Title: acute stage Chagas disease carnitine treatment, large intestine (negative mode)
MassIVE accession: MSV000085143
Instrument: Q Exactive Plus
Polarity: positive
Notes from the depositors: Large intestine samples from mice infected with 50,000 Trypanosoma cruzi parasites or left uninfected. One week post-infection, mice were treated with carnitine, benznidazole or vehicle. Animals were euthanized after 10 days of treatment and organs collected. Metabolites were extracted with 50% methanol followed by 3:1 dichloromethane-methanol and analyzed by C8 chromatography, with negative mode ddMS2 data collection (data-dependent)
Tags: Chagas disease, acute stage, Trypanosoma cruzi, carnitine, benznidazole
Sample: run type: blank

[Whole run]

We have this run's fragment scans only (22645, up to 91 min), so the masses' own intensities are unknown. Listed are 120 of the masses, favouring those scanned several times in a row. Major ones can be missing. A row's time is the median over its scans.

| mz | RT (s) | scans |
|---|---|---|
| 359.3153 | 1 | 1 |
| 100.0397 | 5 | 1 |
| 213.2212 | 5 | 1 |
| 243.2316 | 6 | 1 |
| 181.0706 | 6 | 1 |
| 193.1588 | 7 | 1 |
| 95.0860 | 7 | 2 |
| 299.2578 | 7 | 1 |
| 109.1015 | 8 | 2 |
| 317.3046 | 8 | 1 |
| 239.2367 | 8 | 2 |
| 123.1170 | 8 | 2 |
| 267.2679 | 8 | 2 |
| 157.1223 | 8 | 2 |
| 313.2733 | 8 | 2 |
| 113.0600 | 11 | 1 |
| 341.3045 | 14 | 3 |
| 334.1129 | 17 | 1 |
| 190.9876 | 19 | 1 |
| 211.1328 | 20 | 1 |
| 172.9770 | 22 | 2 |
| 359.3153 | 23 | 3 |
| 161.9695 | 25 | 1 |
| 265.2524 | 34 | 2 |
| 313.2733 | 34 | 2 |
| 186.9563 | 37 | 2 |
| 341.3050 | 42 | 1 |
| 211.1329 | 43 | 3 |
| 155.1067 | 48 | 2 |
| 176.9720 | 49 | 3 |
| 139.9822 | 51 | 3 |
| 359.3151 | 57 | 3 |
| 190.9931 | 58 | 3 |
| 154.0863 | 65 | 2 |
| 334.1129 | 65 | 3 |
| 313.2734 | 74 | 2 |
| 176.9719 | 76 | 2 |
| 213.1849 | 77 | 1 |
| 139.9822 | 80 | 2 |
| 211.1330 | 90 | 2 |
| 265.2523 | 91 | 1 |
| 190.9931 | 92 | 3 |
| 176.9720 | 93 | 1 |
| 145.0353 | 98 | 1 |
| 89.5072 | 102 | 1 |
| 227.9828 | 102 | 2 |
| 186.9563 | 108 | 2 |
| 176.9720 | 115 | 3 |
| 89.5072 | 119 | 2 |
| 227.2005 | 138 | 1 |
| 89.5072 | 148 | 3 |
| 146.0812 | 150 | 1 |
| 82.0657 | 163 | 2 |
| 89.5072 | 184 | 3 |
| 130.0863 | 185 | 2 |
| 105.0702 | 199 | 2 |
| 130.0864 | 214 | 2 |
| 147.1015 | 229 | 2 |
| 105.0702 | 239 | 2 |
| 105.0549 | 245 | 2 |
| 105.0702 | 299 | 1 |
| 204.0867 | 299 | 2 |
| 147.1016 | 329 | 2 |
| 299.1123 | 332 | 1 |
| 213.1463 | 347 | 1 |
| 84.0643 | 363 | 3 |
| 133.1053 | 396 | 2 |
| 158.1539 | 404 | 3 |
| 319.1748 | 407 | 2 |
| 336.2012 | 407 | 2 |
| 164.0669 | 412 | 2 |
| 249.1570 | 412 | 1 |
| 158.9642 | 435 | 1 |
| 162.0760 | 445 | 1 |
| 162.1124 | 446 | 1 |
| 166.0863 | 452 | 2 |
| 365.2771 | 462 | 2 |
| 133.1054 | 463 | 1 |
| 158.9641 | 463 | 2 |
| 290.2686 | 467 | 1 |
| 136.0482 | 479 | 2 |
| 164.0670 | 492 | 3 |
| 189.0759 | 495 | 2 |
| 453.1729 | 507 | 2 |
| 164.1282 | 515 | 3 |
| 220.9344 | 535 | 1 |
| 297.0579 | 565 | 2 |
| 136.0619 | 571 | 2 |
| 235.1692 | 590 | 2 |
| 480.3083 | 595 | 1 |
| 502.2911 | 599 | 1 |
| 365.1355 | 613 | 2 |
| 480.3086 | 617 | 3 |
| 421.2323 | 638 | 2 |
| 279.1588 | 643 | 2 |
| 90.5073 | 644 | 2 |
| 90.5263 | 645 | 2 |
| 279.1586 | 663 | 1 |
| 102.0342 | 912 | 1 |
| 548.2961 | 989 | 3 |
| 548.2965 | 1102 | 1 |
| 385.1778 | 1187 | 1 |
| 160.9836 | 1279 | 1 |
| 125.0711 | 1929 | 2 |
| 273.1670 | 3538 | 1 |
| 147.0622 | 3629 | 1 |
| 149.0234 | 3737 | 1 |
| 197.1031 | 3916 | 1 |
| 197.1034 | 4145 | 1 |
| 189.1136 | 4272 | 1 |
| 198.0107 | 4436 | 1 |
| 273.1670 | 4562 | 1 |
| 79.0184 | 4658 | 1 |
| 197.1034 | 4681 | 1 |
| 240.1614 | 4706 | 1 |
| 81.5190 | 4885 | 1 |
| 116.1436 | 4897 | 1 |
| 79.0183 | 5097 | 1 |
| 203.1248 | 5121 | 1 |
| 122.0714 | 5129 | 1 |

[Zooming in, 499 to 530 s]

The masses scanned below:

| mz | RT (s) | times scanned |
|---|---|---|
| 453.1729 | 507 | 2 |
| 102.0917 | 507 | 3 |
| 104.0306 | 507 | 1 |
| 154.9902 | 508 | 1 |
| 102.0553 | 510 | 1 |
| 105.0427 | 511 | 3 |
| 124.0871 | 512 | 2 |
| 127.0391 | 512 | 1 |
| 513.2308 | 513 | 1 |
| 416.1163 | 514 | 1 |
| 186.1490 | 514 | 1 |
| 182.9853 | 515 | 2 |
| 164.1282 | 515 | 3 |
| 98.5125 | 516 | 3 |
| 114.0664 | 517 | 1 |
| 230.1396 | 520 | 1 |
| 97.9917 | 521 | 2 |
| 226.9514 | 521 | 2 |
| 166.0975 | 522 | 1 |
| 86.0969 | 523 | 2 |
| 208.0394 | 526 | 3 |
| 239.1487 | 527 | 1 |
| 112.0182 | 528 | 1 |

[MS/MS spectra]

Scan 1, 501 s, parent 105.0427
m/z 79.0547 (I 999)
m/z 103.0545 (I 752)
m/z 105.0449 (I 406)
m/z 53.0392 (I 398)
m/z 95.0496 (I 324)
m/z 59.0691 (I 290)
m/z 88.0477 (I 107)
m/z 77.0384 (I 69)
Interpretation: Fragments with one fitting formula: 77.0384 C6H5+.

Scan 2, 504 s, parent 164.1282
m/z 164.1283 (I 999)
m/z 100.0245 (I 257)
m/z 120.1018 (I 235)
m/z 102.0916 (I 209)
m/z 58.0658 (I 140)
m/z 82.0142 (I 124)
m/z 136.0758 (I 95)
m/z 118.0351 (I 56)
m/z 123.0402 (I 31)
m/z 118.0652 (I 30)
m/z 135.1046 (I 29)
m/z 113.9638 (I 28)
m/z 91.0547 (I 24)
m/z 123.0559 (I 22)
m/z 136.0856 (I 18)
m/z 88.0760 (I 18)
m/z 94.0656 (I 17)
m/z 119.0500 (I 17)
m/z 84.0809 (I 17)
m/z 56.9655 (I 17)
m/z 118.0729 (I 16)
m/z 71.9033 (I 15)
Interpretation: Ion formula probably C7H18NO3+. This spectrum alone may not be enough to confirm it.

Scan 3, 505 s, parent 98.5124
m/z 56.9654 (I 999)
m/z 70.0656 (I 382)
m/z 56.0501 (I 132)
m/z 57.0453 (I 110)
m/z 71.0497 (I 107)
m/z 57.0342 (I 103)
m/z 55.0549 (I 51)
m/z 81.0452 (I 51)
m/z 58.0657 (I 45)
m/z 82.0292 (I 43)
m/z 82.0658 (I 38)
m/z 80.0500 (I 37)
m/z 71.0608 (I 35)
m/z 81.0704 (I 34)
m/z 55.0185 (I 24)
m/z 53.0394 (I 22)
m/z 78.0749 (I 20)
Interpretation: Unassigned.

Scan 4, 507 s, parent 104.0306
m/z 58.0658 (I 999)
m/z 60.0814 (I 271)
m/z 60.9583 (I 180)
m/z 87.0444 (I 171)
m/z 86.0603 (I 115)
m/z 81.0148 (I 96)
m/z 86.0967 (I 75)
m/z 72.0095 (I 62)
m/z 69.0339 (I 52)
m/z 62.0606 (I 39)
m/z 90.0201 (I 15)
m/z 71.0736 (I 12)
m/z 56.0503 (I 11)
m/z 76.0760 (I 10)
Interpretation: Not annotated.

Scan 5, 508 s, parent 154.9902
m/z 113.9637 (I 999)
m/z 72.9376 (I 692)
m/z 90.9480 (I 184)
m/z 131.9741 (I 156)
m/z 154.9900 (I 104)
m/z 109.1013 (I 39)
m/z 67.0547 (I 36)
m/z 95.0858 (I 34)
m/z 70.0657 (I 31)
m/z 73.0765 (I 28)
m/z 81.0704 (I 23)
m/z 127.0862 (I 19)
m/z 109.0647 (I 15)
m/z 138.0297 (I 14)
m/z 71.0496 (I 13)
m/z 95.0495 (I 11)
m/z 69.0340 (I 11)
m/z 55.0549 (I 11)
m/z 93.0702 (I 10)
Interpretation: Likely inorganic or metal-containing ion. (p = 0.80)

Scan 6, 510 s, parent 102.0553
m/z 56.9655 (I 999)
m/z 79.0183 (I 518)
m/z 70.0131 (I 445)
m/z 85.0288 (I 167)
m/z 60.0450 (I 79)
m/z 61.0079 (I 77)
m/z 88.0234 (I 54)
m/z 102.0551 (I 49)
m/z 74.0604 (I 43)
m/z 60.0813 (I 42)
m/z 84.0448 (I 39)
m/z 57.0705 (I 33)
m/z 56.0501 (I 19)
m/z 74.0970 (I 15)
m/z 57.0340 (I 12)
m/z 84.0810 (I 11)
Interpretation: Ion formula probably C4H8NO2+. Much of the strong signal is not assigned to this ion.

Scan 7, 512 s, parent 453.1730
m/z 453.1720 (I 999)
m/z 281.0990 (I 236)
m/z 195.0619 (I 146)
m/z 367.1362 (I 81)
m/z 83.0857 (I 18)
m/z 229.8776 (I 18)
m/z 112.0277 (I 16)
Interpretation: [M+Na]+ of C20H30O10; best candidate, uncertain: CC1CC(=O)OC(C)CC(=O)OC(C)CC(=O)OC(C)CC(=O)OC(C)CC(=O)O1. (p = 0.50). Class: Carboxylic acids and derivatives.
Candidates for C20H30O10 [M+Na]+, with the chance of each: CC1CC(=O)OC(C)CC(=O)OC(C)CC(=O)OC(C)CC(=O)OC(C)CC(=O)O1: 50%; CCC1OC(=O)C(CC)OC(=O)C(CC)OC(=O)C(CC)OC(=O)C(CC)OC1=O: 4%; not listed: 46%
Annotated peaks: 453.1720 C20H30NaO10+ (precursor); 367.1362 C16H24NaO8+ (C4H6O2 lost); 281.0990 C12H18NaO6+; 195.0619 C8H12NaO4+; 83.0857 C6H11+

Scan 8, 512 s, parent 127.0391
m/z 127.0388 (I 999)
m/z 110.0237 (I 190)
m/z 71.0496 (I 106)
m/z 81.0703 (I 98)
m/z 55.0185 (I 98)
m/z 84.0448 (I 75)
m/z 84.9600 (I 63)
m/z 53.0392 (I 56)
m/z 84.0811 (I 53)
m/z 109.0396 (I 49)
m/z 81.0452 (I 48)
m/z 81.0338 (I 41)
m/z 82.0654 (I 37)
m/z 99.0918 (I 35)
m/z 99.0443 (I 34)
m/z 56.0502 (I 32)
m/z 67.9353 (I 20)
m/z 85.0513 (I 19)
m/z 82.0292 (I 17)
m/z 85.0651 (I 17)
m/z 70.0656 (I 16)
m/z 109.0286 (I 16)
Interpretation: Neutral losses: CO to 99.0443, CH2O2 to 81.0338, C2H2O3 to 53.0392. Fragments with one fitting formula: 109.0286 C6H5O2+, 99.0443 C5H7O2+, 82.0292 C4H4NO+, 81.0452 C4H5N2+, 81.0338 C5H5O+, 71.0496 C4H7O+.

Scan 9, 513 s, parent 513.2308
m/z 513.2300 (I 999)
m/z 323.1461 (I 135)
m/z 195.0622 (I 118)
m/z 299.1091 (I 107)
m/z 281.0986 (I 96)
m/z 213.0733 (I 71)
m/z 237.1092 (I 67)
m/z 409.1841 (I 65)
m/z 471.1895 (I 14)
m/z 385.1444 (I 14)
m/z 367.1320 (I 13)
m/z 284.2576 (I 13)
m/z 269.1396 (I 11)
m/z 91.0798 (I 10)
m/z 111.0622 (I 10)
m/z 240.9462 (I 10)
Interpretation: Unknown.

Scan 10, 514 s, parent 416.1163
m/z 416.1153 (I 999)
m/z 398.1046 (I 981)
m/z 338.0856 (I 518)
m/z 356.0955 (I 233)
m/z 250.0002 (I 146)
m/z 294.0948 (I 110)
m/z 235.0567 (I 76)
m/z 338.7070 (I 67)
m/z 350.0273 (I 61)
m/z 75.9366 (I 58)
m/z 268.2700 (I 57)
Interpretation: Likely formula C15H23NO11 ([M+Na]+, ion C15H23NNaO11+).

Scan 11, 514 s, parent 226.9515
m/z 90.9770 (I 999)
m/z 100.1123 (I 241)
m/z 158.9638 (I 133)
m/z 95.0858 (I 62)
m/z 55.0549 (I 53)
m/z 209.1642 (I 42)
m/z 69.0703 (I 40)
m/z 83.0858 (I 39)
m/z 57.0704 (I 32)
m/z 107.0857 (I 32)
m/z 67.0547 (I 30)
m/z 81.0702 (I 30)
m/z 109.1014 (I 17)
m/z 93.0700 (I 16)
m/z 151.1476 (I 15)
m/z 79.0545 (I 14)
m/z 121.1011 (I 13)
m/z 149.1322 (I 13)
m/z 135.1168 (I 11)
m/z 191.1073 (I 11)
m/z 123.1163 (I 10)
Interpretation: Likely salt cluster ion. (p = 0.97)

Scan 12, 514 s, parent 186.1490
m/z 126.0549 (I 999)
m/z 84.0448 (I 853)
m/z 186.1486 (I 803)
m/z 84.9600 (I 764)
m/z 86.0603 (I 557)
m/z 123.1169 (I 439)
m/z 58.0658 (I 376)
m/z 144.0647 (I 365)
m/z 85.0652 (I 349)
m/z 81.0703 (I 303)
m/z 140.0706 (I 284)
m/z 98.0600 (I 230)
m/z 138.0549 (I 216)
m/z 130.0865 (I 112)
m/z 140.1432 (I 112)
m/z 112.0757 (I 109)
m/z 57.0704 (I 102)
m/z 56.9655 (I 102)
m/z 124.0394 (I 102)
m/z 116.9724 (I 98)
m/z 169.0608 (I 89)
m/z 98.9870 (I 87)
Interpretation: Likely formula C10H19NO2 ([M+H]+, ion C10H20NO2+). (p = 0.82).
Candidates for C10H19NO2 [M+H]+, with the chance of each: 4-hydroxy-2,2,6,6-tetramethylpiperidine-1-carbaldehyde, CC1(C)CC(O)CC(C)(C)N1C=O: 9%; CC(C)=CCCC(C)C(N)C(=O)O (in silico): 4%; not listed: 87%
Annotated peaks: 186.1486 C10H20NO2+ (precursor); 140.1432 C9H18N+ (CH2O2 lost); 130.0865 C6H12NO2+ (C4H8 lost); 123.1169 C9H15+ (CH5NO2 lost); 112.0757 C6H10NO+ (C4H10O lost); 98.0600 C5H8NO+ (C5H12O lost); 86.0603 C4H8NO+; 85.0652 C5H9O+; 84.0448 C4H6NO+; 81.0703 C6H9+; 58.0658 C3H8N+; 57.0704 C4H9+

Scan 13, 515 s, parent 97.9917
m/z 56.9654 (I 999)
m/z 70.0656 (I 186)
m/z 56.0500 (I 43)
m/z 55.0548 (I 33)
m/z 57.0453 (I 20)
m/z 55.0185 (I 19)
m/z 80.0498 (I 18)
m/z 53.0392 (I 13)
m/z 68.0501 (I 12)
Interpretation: Likely inorganic or metal-containing ion. (p = 0.80)

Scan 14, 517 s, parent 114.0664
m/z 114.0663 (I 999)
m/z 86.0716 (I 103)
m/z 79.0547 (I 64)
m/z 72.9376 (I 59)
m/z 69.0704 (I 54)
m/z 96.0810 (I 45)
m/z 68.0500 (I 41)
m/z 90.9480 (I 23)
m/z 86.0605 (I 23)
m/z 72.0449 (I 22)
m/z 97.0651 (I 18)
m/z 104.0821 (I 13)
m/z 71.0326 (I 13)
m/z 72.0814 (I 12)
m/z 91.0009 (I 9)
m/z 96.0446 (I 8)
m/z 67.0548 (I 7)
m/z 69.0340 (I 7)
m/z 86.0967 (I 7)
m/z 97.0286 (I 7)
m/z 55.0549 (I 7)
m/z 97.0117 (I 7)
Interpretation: Likely formula C4H7N3O ([M+H]+, ion C4H8N3O+).

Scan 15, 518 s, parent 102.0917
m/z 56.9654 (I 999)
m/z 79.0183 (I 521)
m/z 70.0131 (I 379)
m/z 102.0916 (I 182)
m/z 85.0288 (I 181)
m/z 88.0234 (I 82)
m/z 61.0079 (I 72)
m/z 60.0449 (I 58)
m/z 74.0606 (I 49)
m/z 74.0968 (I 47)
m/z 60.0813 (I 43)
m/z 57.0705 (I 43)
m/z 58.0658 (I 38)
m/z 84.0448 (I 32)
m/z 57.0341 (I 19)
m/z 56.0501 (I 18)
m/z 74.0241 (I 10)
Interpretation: Fragments with one fitting formula: 60.0449 C2H6NO+.

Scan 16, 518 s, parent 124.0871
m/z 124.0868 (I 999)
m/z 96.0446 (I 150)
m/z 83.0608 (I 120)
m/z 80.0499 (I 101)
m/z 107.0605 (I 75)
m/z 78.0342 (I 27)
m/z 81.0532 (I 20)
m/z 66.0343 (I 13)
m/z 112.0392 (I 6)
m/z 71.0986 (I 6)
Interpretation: Ion formula C6H10N3+; adduct and structure open. (p = 1.00).
Annotated peaks: 124.0868 C6H10N3+ (precursor); 107.0605 C6H7N2+ (NH3 lost); 83.0608 C4H7N2+ (C2H3N lost); 80.0499 C5H6N+ (CH4N2 lost); 78.0342 C5H4N+ (CH6N2 lost); 66.0343 C4H4N+ (C2H6N2 lost)

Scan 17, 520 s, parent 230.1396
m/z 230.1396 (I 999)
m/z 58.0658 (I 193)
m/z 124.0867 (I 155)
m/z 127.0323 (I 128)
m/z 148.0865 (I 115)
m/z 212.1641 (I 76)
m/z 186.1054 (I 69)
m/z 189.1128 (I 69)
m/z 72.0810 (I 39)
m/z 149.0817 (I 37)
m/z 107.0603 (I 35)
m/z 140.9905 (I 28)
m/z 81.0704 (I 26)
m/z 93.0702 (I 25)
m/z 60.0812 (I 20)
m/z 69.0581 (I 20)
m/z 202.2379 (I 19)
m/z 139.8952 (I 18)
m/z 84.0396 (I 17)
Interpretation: Ion formula probably C12H16N5+. This spectrum alone may not be enough to confirm it. (p = 0.83).
Annotated peaks: 230.1396 C12H16N5+ (precursor); 189.1128 C10H13N4+ (C2H3N lost); 149.0817 C7H9N4+ (C5H7N lost); 148.0865 C8H10N3+ (C4H6N2 lost); 124.0867 C6H10N3+; 107.0603 C6H7N2+; 93.0702 C7H9+; 81.0704 C6H9+; 72.0810 C4H10N+; 60.0812 C3H10N+; 58.0658 C3H8N+

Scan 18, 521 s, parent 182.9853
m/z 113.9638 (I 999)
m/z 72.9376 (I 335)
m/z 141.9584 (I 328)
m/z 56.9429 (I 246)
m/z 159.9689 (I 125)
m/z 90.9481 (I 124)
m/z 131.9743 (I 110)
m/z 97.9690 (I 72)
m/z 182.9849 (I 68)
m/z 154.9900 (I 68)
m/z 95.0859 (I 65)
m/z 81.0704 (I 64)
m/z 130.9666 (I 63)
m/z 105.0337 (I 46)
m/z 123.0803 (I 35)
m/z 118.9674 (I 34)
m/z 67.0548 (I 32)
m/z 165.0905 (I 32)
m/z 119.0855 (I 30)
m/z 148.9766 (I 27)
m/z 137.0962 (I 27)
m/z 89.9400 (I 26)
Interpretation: Likely inorganic or metal-containing ion. (p = 0.80)

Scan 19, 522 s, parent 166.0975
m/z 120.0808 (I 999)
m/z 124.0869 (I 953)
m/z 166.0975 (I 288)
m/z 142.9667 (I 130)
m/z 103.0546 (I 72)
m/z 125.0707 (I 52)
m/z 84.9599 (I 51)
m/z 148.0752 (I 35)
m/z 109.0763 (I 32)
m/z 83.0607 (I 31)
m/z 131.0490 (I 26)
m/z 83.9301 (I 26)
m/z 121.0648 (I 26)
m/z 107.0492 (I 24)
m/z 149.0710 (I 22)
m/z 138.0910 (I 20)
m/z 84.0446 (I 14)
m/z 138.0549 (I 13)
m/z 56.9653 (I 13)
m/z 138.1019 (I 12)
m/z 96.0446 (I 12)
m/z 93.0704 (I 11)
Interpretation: Likely formula C8H11N3O ([M+H]+, ion C8H12N3O+).

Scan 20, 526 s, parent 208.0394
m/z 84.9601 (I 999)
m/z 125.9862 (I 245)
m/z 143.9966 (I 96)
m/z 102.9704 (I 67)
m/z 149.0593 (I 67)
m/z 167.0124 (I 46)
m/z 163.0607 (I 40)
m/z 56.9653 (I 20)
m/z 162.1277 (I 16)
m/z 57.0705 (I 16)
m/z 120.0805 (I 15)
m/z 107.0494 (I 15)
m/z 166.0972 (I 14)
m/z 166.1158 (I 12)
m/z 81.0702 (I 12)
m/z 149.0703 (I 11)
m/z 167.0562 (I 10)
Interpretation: Likely inorganic or metal-containing ion. (p = 0.80)

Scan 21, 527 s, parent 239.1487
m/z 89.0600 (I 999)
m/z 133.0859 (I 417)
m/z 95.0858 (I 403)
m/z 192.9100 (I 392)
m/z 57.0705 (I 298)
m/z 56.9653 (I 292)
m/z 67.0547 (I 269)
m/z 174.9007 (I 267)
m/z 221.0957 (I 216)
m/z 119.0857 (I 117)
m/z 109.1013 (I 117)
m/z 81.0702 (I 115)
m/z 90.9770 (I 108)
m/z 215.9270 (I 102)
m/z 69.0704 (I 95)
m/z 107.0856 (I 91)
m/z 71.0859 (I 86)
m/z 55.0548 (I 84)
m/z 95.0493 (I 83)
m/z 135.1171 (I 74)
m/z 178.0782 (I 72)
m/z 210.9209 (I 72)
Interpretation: Likely formula C10H22O6 ([M+H]+, ion C10H23O6+). (p = 0.82).
Candidates for C10H22O6 [M+H]+, with the chance of each: pentaethylene glycol, OCCOCCOCCOCCOCCO: 24%; not listed: 76%
Annotated peaks: 133.0859 C6H13O3+; 119.0857 C9H11+; 109.1013 C8H13+; 107.0856 C8H11+; 95.0858 C7H11+; 95.0493 C6H7O+; 89.0600 C4H9O2+; 81.0702 C6H9+; 71.0859 C5H11+; 69.0704 C5H9+; 67.0547 C5H7+; 57.0705 C4H9+; 55.0548 C4H7+

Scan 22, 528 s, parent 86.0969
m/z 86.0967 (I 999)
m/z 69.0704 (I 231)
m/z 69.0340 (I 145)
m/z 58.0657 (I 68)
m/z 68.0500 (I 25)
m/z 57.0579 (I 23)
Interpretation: Neutral losses: NH3 to 69.0704, C2H4 to 58.0657.

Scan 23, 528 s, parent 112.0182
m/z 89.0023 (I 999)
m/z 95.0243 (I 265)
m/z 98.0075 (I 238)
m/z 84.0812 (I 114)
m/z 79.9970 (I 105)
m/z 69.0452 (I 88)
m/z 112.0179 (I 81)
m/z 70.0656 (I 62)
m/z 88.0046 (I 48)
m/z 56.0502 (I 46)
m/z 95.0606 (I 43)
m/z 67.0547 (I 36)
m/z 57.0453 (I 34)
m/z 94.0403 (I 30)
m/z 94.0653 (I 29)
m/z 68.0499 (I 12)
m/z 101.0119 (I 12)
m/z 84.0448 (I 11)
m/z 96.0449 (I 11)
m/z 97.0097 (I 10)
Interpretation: No confident match or formula.

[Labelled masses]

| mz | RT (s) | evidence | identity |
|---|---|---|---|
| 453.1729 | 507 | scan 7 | tentatively CC1CC(=O)OC(C)CC(=O)OC(C)CC(=O)OC(C)CC(=O)OC(C)CC(=O)O1, C20H30O10 [M+Na]+, usually a lab contaminant |
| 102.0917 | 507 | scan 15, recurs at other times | unknown (perhaps background, or a peak's tail) |
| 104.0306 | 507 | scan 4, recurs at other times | unknown (perhaps background, or a peak's tail) |
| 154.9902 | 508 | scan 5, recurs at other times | probably an inorganic or metal-containing ion (perhaps background, or a peak's tail) |
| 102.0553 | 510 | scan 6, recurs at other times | tentatively C4H8NO2+ (the spectrum may be mixed) (perhaps background, or a peak's tail) |
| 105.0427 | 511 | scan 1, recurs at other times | unknown (perhaps background, or a peak's tail) |
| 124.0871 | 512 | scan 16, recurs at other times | C6H10N3+ (perhaps background, or a peak's tail) |
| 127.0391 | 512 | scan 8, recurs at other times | unknown (perhaps background, or a peak's tail) |
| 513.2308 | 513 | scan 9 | unknown |
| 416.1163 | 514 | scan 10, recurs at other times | probably C15H23NO11 [M+Na]+ (perhaps background, or a peak's tail) |
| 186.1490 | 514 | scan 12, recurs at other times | probably C10H19NO2 [M+H]+ (perhaps background, or a peak's tail) |
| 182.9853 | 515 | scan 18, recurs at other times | probably an inorganic or metal-containing ion (perhaps background, or a peak's tail) |
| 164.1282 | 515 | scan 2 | tentatively C7H18NO3+ |
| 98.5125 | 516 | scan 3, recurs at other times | unknown (perhaps background, or a peak's tail) |
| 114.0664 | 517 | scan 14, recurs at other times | probably C4H7N3O [M+H]+ (perhaps background, or a peak's tail) |
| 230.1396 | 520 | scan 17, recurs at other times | tentatively C12H16N5+ (perhaps background, or a peak's tail) |
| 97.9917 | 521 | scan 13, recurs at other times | probably an inorganic or metal-containing ion (perhaps background, or a peak's tail) |
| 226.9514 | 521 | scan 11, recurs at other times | probably a salt cluster ion (perhaps background, or a peak's tail) |
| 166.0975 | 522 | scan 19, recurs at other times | probably C8H11N3O [M+H]+ (perhaps background, or a peak's tail) |
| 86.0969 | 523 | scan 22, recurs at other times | unknown (perhaps background, or a peak's tail) |
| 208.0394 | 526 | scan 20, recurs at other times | probably an inorganic or metal-containing ion (perhaps background, or a peak's tail) |
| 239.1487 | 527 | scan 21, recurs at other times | probably C10H22O6 [M+H]+ (perhaps background, or a peak's tail) |
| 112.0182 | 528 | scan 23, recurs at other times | unknown (perhaps background, or a peak's tail) |